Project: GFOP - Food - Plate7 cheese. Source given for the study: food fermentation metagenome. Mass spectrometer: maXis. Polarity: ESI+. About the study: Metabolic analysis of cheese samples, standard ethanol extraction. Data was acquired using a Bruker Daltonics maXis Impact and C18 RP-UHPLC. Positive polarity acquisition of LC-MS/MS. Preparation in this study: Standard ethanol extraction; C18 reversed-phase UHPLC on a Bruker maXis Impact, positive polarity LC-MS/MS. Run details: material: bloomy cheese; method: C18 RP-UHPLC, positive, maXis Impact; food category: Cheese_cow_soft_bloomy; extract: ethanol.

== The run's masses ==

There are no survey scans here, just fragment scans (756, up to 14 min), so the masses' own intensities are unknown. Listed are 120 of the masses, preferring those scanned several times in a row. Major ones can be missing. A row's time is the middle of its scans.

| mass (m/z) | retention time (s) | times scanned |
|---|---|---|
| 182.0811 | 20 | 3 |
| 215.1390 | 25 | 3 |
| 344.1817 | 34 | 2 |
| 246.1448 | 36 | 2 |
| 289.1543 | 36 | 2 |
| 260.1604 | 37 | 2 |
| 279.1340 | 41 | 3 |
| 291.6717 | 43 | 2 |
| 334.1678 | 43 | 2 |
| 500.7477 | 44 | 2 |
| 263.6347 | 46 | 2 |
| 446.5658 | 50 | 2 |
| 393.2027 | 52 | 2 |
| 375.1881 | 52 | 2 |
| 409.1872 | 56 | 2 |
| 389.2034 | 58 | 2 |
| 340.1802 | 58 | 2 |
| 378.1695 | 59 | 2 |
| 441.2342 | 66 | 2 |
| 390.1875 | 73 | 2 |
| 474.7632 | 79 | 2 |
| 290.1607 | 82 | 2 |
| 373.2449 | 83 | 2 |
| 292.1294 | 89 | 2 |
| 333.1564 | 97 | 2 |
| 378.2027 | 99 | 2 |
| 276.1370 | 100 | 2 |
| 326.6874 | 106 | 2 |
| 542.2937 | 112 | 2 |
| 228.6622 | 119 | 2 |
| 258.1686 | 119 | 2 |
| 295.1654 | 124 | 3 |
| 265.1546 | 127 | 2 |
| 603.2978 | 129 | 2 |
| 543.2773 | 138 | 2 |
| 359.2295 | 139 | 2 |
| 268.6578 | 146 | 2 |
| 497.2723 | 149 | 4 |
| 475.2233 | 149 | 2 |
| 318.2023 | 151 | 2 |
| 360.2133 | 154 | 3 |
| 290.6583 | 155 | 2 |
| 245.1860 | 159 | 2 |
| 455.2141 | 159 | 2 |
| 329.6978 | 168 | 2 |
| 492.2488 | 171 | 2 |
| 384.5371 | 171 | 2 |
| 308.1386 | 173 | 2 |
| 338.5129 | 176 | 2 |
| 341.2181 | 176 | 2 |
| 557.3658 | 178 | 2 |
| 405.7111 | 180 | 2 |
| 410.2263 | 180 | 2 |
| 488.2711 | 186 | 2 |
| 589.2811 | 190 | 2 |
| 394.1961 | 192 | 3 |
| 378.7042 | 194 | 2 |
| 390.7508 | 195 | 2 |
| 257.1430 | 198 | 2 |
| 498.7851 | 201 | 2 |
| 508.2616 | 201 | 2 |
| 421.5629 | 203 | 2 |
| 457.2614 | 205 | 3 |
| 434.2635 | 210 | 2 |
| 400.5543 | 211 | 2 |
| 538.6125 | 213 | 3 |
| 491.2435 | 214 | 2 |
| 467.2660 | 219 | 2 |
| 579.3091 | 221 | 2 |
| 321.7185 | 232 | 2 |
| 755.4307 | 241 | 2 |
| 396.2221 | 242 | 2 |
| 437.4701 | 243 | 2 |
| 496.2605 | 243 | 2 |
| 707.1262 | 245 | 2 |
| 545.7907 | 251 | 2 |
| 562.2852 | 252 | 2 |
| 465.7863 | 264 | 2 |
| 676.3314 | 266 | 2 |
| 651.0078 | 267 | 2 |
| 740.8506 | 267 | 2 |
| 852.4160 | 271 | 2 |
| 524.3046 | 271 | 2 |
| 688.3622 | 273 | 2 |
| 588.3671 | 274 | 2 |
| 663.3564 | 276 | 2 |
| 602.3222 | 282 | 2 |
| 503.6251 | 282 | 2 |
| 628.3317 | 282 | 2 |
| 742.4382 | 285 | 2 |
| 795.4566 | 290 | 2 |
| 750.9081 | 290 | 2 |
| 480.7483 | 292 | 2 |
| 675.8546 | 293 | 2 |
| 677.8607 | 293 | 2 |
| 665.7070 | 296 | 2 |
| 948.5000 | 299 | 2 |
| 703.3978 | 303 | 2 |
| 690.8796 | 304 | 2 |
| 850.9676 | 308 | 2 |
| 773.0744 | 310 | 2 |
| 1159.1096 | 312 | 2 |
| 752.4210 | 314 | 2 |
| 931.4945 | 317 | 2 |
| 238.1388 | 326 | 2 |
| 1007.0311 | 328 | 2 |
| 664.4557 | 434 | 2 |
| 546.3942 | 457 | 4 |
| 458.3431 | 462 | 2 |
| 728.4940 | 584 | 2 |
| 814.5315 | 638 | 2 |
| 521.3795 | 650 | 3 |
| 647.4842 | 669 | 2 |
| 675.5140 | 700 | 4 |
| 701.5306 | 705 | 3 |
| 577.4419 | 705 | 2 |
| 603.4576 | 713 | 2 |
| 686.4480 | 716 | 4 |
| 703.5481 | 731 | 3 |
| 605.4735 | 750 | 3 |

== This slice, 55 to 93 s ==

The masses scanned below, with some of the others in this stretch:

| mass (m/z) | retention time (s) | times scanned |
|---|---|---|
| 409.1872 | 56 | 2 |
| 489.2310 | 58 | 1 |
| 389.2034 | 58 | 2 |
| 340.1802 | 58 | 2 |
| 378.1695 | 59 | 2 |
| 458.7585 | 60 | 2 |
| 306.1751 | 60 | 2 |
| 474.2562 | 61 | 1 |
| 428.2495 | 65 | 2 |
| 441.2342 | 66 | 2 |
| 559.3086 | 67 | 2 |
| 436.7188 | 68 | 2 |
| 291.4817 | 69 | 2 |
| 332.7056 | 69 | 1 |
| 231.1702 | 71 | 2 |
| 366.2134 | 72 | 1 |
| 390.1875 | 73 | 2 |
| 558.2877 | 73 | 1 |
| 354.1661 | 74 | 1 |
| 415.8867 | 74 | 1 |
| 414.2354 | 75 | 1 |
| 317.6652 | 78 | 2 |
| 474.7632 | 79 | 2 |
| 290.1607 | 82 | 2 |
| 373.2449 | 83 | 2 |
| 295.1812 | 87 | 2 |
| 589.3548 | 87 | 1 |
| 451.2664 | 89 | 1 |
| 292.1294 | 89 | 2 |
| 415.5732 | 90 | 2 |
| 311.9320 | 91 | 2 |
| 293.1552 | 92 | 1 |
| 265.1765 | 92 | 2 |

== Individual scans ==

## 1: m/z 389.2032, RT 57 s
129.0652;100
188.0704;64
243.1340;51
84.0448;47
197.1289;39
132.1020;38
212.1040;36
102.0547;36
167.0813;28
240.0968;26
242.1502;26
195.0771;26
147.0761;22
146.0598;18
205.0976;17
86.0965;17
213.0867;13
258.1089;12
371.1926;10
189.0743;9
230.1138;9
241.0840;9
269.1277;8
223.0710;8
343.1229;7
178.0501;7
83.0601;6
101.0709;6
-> Tentatively Glu-Gln-Leu, CC(C)CC(NC(=O)C(CCC(N)=O)NC(=O)C(N)CCC(=O)O)C(=O)O or a related isomer (C16H28N4O7, [M+H]+).
Structure candidates for C16H28N4O7 [M+H]+, most likely first:
Glu-Gln-Leu, CC(C)CC(NC(=O)C(CCC(N)=O)NC(=O)C(N)CCC(=O)O)C(=O)O 24%
Glu-Gln-Ile, CCC(C)C(NC(=O)C(CCC(N)=O)NC(=O)C(N)CCC(=O)O)C(=O)O 6%
Gln-Glu-Leu, CC(C)CC(NC(=O)C(CCC(=O)O)NC(=O)C(N)CCC(N)=O)C(=O)O 3%
something else 67%
Fragment ions:
83.0601 = C4H7N2+
84.0448 = C4H6NO+
86.0965 = C5H12N+
101.0709 = C4H9N2O+
102.0547 = C4H8NO2+
129.0652 = C5H9N2O2+
132.1020 = C6H14NO2+
146.0598 = C9H8NO+
147.0761 = C5H11N2O3+
167.0813 = C8H11N2O2+
178.0501 = C9H8NO3+
188.0704 = C11H10NO2+
197.1289 = C10H17N2O2+
205.0976 = C11H13N2O2+
212.1040 = C11H16O4+•
213.0867 = C9H13N2O4+
230.1138 = C9H16N3O4+
240.0968 = C10H14N3O4+
242.1502 = C11H20N3O3+
243.1340 = C11H19N2O4+
258.1089 = C10H16N3O5+
371.1926 = C16H27N4O6+ loss of H2O

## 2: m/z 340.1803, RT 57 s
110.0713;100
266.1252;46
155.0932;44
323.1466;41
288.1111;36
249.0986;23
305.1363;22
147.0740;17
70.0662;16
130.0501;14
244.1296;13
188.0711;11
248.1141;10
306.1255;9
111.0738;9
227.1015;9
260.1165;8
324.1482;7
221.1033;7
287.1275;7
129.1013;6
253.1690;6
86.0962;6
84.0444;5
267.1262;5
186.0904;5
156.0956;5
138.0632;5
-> Reads as metal adduct ion.

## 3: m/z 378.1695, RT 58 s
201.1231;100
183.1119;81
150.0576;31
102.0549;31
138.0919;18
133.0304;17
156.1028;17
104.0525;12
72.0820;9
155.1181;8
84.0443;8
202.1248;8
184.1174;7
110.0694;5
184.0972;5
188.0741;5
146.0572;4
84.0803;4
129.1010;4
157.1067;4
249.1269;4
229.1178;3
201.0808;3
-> Tentatively Glu-Val-Met, CSCCC(NC(=O)C(NC(=O)C(N)CCC(=O)O)C(C)C)C(=O)O or a related isomer (C15H27N3O6S, [M+H]+).
Fragment ions:
84.0443 = C4H6NO+
84.0803 = C5H10N+
102.0549 = C4H8NO2+
104.0525 = C4H10NS+
138.0919 = C8H12NO+
150.0576 = C5H12NO2S+
155.1181 = C8H15N2O+
183.1119 = C9H15N2O2+
184.0972 = C9H14NO3+
188.0741 = C8H14NO2S+
201.1231 = C9H17N2O3+

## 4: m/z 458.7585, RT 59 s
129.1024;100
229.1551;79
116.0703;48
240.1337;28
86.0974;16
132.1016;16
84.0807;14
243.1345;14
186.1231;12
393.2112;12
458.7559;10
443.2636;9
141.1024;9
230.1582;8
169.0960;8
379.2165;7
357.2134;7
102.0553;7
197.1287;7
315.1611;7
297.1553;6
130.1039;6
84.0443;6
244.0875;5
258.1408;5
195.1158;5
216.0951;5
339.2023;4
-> Small ions: 141.1024 C7H13N2O+, 132.1016 C6H14NO2+, 116.0703 C5H10NO2+, 102.0553 C4H8NO2+, 84.0807 C5H10N+, 84.0443 C4H6NO+.

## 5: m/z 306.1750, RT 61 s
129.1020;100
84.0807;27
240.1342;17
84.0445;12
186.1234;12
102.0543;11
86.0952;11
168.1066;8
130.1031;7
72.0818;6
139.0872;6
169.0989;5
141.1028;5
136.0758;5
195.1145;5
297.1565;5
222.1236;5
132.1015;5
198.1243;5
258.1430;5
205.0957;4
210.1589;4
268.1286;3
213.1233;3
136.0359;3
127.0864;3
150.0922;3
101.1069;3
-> Small ions: 102.0543 C4H8NO2+, 84.0807 C5H10N+, 84.0445 C4H6NO+.

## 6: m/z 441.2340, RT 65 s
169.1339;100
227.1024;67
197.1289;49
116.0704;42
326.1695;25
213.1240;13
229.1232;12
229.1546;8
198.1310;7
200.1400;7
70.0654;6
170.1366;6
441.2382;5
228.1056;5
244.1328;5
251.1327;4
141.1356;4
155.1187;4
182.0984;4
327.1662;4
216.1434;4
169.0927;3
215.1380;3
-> Ion C20H33N4O7+, likely [M+H]+ of C20H32N4O7; structure open.
Structure candidates for C20H32N4O7 [M+H]+, most likely first:
CC(C)C(NC(=O)C1CCCN1)C(=O)NC(CCC(=O)O)C(=O)N1CCCC1C(=O)O (in silico) 22%
something else 78%
Fragment ions:
70.0654 = C4H8N+
116.0704 = C5H10NO2+
169.1339 = C9H17N2O+
197.1289 = C10H17N2O2+
227.1024 = C10H15N2O4+
229.1546 = C11H21N2O3+
244.1328 = C15H18NO2+
326.1695 = C15H24N3O5+
441.2382 = C20H33N4O7+ (precursor)

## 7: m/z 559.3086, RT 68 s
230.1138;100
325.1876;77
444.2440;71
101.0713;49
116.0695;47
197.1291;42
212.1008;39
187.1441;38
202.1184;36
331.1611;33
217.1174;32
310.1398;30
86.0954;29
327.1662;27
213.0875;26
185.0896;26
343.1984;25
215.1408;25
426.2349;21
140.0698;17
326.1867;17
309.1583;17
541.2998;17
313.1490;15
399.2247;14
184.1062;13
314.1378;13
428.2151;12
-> Ion C24H43N6O9+, likely [M+H]+ of C24H42N6O9; structure open.
Structure candidates for C24H42N6O9 [M+H]+, most likely first:
CCC(C)C(N)C(=O)NC(C(=O)NC(CCC(N)=O)C(=O)NC(C(=O)N1CCCC1C(=O)O)C(C)O)C(C)O (in silico) 11%
CC(C)CC(N)C(=O)NC(C(=O)NC(CCC(N)=O)C(=O)NC(C(=O)N1CCCC1C(=O)O)C(C)O)C(C)O (in silico) 3%
something else 86%
Fragment ions:
86.0954 = C5H12N+
101.0713 = C4H9N2O+
140.0698 = C7H10NO2+
184.1062 = C6H12N6O+•
185.0896 = C6H11N5O2+•
187.1441 = C9H19N2O2+
197.1291 = C10H17N2O2+
202.1184 = C8H16N3O3+
215.1408 = C13H17N3+•
217.1174 = C9H17N2O4+
230.1138 = C9H16N3O4+
310.1398 = C14H20N3O5+
325.1876 = C15H25N4O4+
327.1662 = C14H23N4O5+
331.1611 = C13H23N4O6+
426.2349 = C19H32N5O6+
444.2440 = C19H34N5O7+

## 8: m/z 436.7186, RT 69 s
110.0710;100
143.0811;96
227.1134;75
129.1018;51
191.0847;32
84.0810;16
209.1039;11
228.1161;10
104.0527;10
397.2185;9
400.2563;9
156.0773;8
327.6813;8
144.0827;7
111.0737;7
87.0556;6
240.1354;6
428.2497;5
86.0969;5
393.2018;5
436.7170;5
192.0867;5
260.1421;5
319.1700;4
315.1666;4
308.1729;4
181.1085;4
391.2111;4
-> Small ions: 143.0811 C6H11N2O2+, 110.0710 C5H8N3+, 87.0556 C3H7N2O+, 84.0810 C5H10N+.

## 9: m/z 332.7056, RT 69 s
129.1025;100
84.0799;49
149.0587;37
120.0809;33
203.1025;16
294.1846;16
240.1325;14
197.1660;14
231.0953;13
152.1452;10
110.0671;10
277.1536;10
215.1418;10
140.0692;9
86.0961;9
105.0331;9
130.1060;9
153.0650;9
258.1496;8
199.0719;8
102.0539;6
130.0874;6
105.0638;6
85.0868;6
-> Small ions: 120.0809 C8H10N+, 86.0961 C5H12N+, 84.0799 C5H10N+.

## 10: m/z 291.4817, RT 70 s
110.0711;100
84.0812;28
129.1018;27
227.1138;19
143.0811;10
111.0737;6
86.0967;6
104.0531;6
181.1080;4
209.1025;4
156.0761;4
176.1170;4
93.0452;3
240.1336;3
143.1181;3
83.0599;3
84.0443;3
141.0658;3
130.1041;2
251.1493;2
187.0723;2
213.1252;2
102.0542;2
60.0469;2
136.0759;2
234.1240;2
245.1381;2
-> Small ions: 86.0967 C5H12N+, 84.0812 C5H10N+.

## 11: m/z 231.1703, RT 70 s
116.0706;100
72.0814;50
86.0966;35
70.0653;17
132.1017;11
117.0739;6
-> Ion C11H23N2O3+, likely [M+H]+ of C11H22N2O3; structure open.
Fragment ions:
70.0653 = C4H8N+
72.0814 = C4H10N+
86.0966 = C5H12N+
116.0706 = C5H10NO2+
132.1017 = C6H14NO2+ loss of C5H9NO

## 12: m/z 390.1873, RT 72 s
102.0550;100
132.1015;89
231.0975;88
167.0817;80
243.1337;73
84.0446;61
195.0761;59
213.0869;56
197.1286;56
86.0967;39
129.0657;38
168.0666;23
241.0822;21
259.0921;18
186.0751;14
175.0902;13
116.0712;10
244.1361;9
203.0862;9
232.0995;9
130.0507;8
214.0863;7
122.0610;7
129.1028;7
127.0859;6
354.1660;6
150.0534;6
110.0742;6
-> Tentatively Glu-Glu-Ile, CCC(C)C(NC(=O)C(CCC(=O)O)NC(=O)C(N)CCC(=O)O)C(=O)O or a related isomer (C16H27N3O8, [M+H]+).
Fragment ions:
84.0446 = C4H6NO+
86.0967 = C5H12N+
102.0550 = C4H8NO2+
116.0712 = C5H10NO2+
127.0859 = C6H11N2O+
129.0657 = C5H9N2O2+
132.1015 = C6H14NO2+
167.0817 = C8H11N2O2+
186.0751 = C8H12NO4+
195.0761 = C9H11N2O3+
197.1286 = C10H17N2O2+
213.0869 = C9H13N2O4+
214.0863 = C13H12NO2+
231.0975 = C9H15N2O5+
241.0822 = C10H13N2O5+
243.1337 = C11H19N2O4+
259.0921 = C10H15N2O6+
354.1660 = C16H24N3O6+ loss of 2 H2O

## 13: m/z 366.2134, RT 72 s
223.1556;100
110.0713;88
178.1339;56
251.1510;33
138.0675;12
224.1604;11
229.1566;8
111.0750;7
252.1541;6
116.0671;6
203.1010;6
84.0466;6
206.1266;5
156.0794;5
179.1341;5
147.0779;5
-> Tentatively CC(C)CC(NC(=O)C(N)Cc1cnc[nH]1)C(=O)N1CCCC1C(=O)O or a related isomer (C17H27N5O4, [M+H]+). Likely class: Carboxylic acids and derivatives.
Structure candidates for C17H27N5O4 [M+H]+, most likely first:
CC(C)CC(NC(=O)C(N)Cc1cnc[nH]1)C(=O)N1CCCC1C(=O)O 26%
CCC(C)C(NC(=O)C(N)Cc1cnc[nH]1)C(=O)N1CCCC1C(=O)O 16%
something else 58%
Fragment ions:
110.0713 = C5H8N3+
138.0675 = C8H10O2+•
178.1339 = C10H16N3+
223.1556 = C11H19N4O+

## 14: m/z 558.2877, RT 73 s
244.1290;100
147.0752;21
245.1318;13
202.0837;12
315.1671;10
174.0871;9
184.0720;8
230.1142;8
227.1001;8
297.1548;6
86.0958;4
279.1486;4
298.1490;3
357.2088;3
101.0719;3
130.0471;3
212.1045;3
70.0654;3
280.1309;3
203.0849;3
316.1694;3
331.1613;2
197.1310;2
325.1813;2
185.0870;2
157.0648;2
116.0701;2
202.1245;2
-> Ion formula probably C23H40N7O9+. The call may need more than this one scan.
Fragment ions:
86.0958 = C5H12N+
174.0871 = C6H12N3O3+
202.0837 = C8H8N7+
279.1486 = C18H19N2O+

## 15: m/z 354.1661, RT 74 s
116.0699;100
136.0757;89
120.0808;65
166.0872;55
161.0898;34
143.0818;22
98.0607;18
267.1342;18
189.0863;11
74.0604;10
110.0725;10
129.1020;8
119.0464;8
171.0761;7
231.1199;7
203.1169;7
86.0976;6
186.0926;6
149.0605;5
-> Tentatively Ser-Thr-Phe, CC(O)C(NC(=O)C(N)CO)C(=O)NC(Cc1ccccc1)C(=O)O or a related isomer (C16H23N3O6, [M+H]+).
Fragment ions:
74.0604 = C3H8NO+
98.0607 = C5H8NO+
116.0699 = C5H10NO2+
120.0808 = C8H10N+
136.0757 = C8H10NO+
143.0818 = C6H11N2O2+
171.0761 = C7H11N2O3+
189.0863 = C7H13N2O4+
203.1169 = C12H15N2O+
267.1342 = C13H19N2O4+ loss of C3H5NO2

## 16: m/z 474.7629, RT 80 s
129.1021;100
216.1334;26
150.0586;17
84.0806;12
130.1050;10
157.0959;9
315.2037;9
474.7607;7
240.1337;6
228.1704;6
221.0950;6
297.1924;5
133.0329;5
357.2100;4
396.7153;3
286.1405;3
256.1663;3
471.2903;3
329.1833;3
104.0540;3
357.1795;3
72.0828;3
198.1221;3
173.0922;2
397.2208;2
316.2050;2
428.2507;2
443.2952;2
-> Small ions: 84.0806 C5H10N+.

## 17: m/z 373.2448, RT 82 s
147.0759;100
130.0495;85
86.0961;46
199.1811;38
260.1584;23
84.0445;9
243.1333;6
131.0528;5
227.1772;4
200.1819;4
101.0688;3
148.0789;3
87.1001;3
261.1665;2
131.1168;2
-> Ion C17H33N4O5+, likely [M+H]+ of C17H32N4O5; structure open.
Structure candidates for C17H32N4O5 [M+H]+, most likely first:
Leu-Leu-Gln, CC(C)CC(N)C(=O)NC(CC(C)C)C(=O)NC(CCC(N)=O)C(=O)O 12%
Ile-Ile-Gln, CCC(C)C(N)C(=O)NC(C(=O)NC(CCC(N)=O)C(=O)O)C(C)CC 9%
Leu-Ile-Gln, CCC(C)C(NC(=O)C(N)CC(C)C)C(=O)NC(CCC(N)=O)C(=O)O 8%
Ile-Leu-Gln, CCC(C)C(N)C(=O)NC(CC(C)C)C(=O)NC(CCC(N)=O)C(=O)O 7%
something else 64%
Fragment ions:
84.0445 = C4H6NO+
86.0961 = C5H12N+
130.0495 = C5H8NO3+
147.0759 = C5H11N2O3+
199.1811 = C11H23N2O+
243.1333 = C11H19N2O4+

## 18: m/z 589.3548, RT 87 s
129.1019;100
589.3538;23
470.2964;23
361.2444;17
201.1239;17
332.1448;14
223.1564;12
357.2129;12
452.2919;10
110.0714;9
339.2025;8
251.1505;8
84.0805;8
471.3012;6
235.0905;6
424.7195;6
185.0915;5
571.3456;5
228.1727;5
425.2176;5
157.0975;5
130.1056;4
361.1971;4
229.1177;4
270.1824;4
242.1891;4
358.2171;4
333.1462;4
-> Small ions: 84.0805 C5H10N+.

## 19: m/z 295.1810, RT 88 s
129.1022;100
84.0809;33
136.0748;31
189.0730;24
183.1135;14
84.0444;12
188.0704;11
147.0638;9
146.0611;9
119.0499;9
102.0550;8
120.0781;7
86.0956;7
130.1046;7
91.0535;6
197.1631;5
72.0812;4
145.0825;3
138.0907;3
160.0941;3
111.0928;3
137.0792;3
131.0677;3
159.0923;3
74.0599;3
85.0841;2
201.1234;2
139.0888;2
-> Small ions: 102.0550 C4H8NO2+, 91.0535 C7H7+, 86.0956 C5H12N+, 84.0809 C5H10N+, 84.0444 C4H6NO+. Candidate ion formulas, none certain: C19H23N2O+ 0.36.

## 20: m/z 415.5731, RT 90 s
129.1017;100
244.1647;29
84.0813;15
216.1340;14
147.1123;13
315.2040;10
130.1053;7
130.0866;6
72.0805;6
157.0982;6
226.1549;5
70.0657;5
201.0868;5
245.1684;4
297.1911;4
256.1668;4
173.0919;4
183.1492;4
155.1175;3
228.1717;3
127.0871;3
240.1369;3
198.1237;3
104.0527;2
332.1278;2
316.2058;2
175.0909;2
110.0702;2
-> Small ions: 147.1123 C6H15N2O2+, 130.0866 C6H12NO2+, 84.0813 C5H10N+, 72.0805 C4H10N+.

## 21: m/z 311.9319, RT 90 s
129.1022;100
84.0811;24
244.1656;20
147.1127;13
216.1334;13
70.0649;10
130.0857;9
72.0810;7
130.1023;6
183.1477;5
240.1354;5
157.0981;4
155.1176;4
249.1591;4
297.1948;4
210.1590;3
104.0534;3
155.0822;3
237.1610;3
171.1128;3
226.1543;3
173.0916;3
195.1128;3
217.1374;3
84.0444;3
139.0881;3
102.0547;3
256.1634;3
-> Small ions: 84.0811 C5H10N+, 72.0810 C4H10N+, 70.0649 C4H8N+.

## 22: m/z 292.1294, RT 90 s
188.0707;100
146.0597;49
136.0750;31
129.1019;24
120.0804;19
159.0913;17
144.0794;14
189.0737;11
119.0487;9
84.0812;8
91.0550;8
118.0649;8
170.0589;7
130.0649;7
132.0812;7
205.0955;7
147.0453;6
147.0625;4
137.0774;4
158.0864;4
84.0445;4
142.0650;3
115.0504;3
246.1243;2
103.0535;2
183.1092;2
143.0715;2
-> Ion formula C14H18N3O4+; adduct and structure open. Likely class: Carboxylic acids and derivatives.
Fragment ions:
84.0812 = C5H10N+
91.0550 = C7H7+
118.0649 = C8H8N+
119.0487 = C8H7O+
120.0804 = C8H10N+
130.0649 = C9H8N+
132.0812 = C9H10N+
136.0750 = C8H10NO+
146.0597 = C9H8NO+
159.0913 = C10H11N2+
170.0589 = C11H8NO+
188.0707 = C11H10NO2+

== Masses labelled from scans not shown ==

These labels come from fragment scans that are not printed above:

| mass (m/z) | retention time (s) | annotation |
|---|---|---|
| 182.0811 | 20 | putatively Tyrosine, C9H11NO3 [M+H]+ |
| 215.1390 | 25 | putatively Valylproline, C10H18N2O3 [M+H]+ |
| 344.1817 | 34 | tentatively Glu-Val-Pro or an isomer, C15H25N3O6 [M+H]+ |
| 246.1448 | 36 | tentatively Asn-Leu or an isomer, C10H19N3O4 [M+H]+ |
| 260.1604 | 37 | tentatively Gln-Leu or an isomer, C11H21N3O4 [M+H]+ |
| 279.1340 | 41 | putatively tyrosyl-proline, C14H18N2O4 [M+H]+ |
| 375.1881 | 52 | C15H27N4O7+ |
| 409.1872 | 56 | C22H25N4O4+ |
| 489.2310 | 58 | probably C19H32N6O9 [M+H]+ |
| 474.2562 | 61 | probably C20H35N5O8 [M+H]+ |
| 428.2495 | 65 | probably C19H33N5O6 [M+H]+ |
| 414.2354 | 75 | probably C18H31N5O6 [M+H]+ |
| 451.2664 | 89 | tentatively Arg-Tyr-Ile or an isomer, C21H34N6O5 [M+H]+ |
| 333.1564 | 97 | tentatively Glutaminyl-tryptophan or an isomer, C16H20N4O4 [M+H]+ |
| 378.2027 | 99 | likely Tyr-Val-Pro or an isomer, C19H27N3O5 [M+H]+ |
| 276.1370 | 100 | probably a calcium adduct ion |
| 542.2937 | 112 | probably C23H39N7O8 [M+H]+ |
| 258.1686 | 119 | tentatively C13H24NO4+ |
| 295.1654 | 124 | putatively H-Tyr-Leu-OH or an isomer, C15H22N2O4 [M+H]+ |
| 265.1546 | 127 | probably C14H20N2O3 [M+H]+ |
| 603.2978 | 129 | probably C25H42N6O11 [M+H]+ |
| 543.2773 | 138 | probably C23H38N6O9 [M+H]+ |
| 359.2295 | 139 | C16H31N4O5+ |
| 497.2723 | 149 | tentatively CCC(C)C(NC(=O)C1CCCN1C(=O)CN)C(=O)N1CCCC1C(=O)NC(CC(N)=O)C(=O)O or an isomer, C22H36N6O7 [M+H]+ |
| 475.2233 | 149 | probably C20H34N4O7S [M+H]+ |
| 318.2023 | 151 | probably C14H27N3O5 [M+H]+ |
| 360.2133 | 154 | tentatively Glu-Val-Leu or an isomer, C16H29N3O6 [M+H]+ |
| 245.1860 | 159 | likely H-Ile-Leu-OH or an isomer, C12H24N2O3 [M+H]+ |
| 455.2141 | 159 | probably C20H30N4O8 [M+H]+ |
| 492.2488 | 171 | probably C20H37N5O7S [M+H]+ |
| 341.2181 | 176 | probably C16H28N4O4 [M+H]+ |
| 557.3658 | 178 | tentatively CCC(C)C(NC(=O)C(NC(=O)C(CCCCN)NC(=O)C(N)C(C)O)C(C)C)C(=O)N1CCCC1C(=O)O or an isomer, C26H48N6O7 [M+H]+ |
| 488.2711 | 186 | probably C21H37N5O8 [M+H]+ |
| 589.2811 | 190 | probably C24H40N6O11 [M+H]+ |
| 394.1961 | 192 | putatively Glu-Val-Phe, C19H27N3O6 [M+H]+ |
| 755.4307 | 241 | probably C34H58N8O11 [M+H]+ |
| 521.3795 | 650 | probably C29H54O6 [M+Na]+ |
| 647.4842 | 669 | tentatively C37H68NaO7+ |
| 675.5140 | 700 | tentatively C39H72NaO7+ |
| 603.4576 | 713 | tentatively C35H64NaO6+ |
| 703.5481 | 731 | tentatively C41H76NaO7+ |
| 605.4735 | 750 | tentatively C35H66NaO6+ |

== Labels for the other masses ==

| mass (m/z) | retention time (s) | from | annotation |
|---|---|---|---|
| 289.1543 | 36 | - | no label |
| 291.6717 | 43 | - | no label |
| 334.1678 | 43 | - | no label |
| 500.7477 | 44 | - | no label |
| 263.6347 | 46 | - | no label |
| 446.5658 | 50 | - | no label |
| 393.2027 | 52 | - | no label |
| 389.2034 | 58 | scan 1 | tentatively Glu-Gln-Leu or an isomer, C16H28N4O7 [M+H]+ |
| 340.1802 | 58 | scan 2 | probably a metal adduct ion |
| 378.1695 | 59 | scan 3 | tentatively Glu-Val-Met or an isomer, C15H27N3O6S [M+H]+ |
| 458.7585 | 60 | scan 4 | no label |
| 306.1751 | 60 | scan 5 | no label |
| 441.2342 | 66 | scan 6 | probably C20H32N4O7 [M+H]+ |
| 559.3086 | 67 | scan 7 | probably C24H42N6O9 [M+H]+ |
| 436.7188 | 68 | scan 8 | no label |
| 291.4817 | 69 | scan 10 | no label |
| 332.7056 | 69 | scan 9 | no label |
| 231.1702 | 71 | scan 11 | probably C11H22N2O3 [M+H]+ |
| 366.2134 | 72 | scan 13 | tentatively CC(C)CC(NC(=O)C(N)Cc1cnc[nH]1)C(=O)N1CCCC1C(=O)O or an isomer, C17H27N5O4 [M+H]+ |
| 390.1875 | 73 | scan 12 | tentatively Glu-Glu-Ile or an isomer, C16H27N3O8 [M+H]+ |
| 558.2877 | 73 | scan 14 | tentatively C23H40N7O9+ |
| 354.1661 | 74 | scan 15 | tentatively Ser-Thr-Phe or an isomer, C16H23N3O6 [M+H]+ |
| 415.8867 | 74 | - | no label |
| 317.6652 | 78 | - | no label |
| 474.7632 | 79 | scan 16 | no label |
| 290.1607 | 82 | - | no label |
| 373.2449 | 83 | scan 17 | probably C17H32N4O5 [M+H]+ |
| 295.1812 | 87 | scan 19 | no label |
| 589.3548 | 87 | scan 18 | no label |
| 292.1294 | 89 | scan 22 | C14H18N3O4+ |
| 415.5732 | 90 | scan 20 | no label |
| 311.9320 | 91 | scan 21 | no label |
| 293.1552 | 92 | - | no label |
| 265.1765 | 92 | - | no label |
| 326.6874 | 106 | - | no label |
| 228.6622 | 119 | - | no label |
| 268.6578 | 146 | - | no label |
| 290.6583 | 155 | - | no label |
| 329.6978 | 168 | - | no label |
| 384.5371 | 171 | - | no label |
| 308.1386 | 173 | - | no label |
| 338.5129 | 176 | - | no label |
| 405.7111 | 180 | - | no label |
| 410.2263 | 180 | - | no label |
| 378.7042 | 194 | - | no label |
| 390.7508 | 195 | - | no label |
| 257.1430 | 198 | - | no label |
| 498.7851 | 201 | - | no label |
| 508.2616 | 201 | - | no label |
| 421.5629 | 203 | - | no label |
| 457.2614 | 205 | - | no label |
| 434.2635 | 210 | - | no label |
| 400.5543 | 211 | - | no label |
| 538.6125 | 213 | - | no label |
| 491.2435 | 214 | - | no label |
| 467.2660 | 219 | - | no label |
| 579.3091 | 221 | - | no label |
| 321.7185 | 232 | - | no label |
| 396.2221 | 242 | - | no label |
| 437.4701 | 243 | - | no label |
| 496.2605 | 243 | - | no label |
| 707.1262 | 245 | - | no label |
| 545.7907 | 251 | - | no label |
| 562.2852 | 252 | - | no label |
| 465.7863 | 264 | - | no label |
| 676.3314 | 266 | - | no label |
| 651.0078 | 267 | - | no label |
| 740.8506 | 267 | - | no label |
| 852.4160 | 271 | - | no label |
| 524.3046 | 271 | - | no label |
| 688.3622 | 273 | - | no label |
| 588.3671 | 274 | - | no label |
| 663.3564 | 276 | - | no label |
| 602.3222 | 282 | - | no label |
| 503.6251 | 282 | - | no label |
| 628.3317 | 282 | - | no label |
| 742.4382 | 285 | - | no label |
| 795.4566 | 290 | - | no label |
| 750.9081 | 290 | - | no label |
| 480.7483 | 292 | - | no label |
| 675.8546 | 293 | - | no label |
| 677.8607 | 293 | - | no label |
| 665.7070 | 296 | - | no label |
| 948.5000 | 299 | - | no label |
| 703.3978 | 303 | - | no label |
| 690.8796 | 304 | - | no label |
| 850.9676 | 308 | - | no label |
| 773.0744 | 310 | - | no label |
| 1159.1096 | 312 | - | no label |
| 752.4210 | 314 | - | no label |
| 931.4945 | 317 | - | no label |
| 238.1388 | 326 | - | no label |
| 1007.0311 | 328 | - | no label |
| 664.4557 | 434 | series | likely an ethoxylated polymer, in a series with steps of C2H4O |
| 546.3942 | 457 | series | likely an ethoxylated polymer, in a series with steps of C2H4O |
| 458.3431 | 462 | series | likely an ethoxylated polymer, in a series with steps of C2H4O |
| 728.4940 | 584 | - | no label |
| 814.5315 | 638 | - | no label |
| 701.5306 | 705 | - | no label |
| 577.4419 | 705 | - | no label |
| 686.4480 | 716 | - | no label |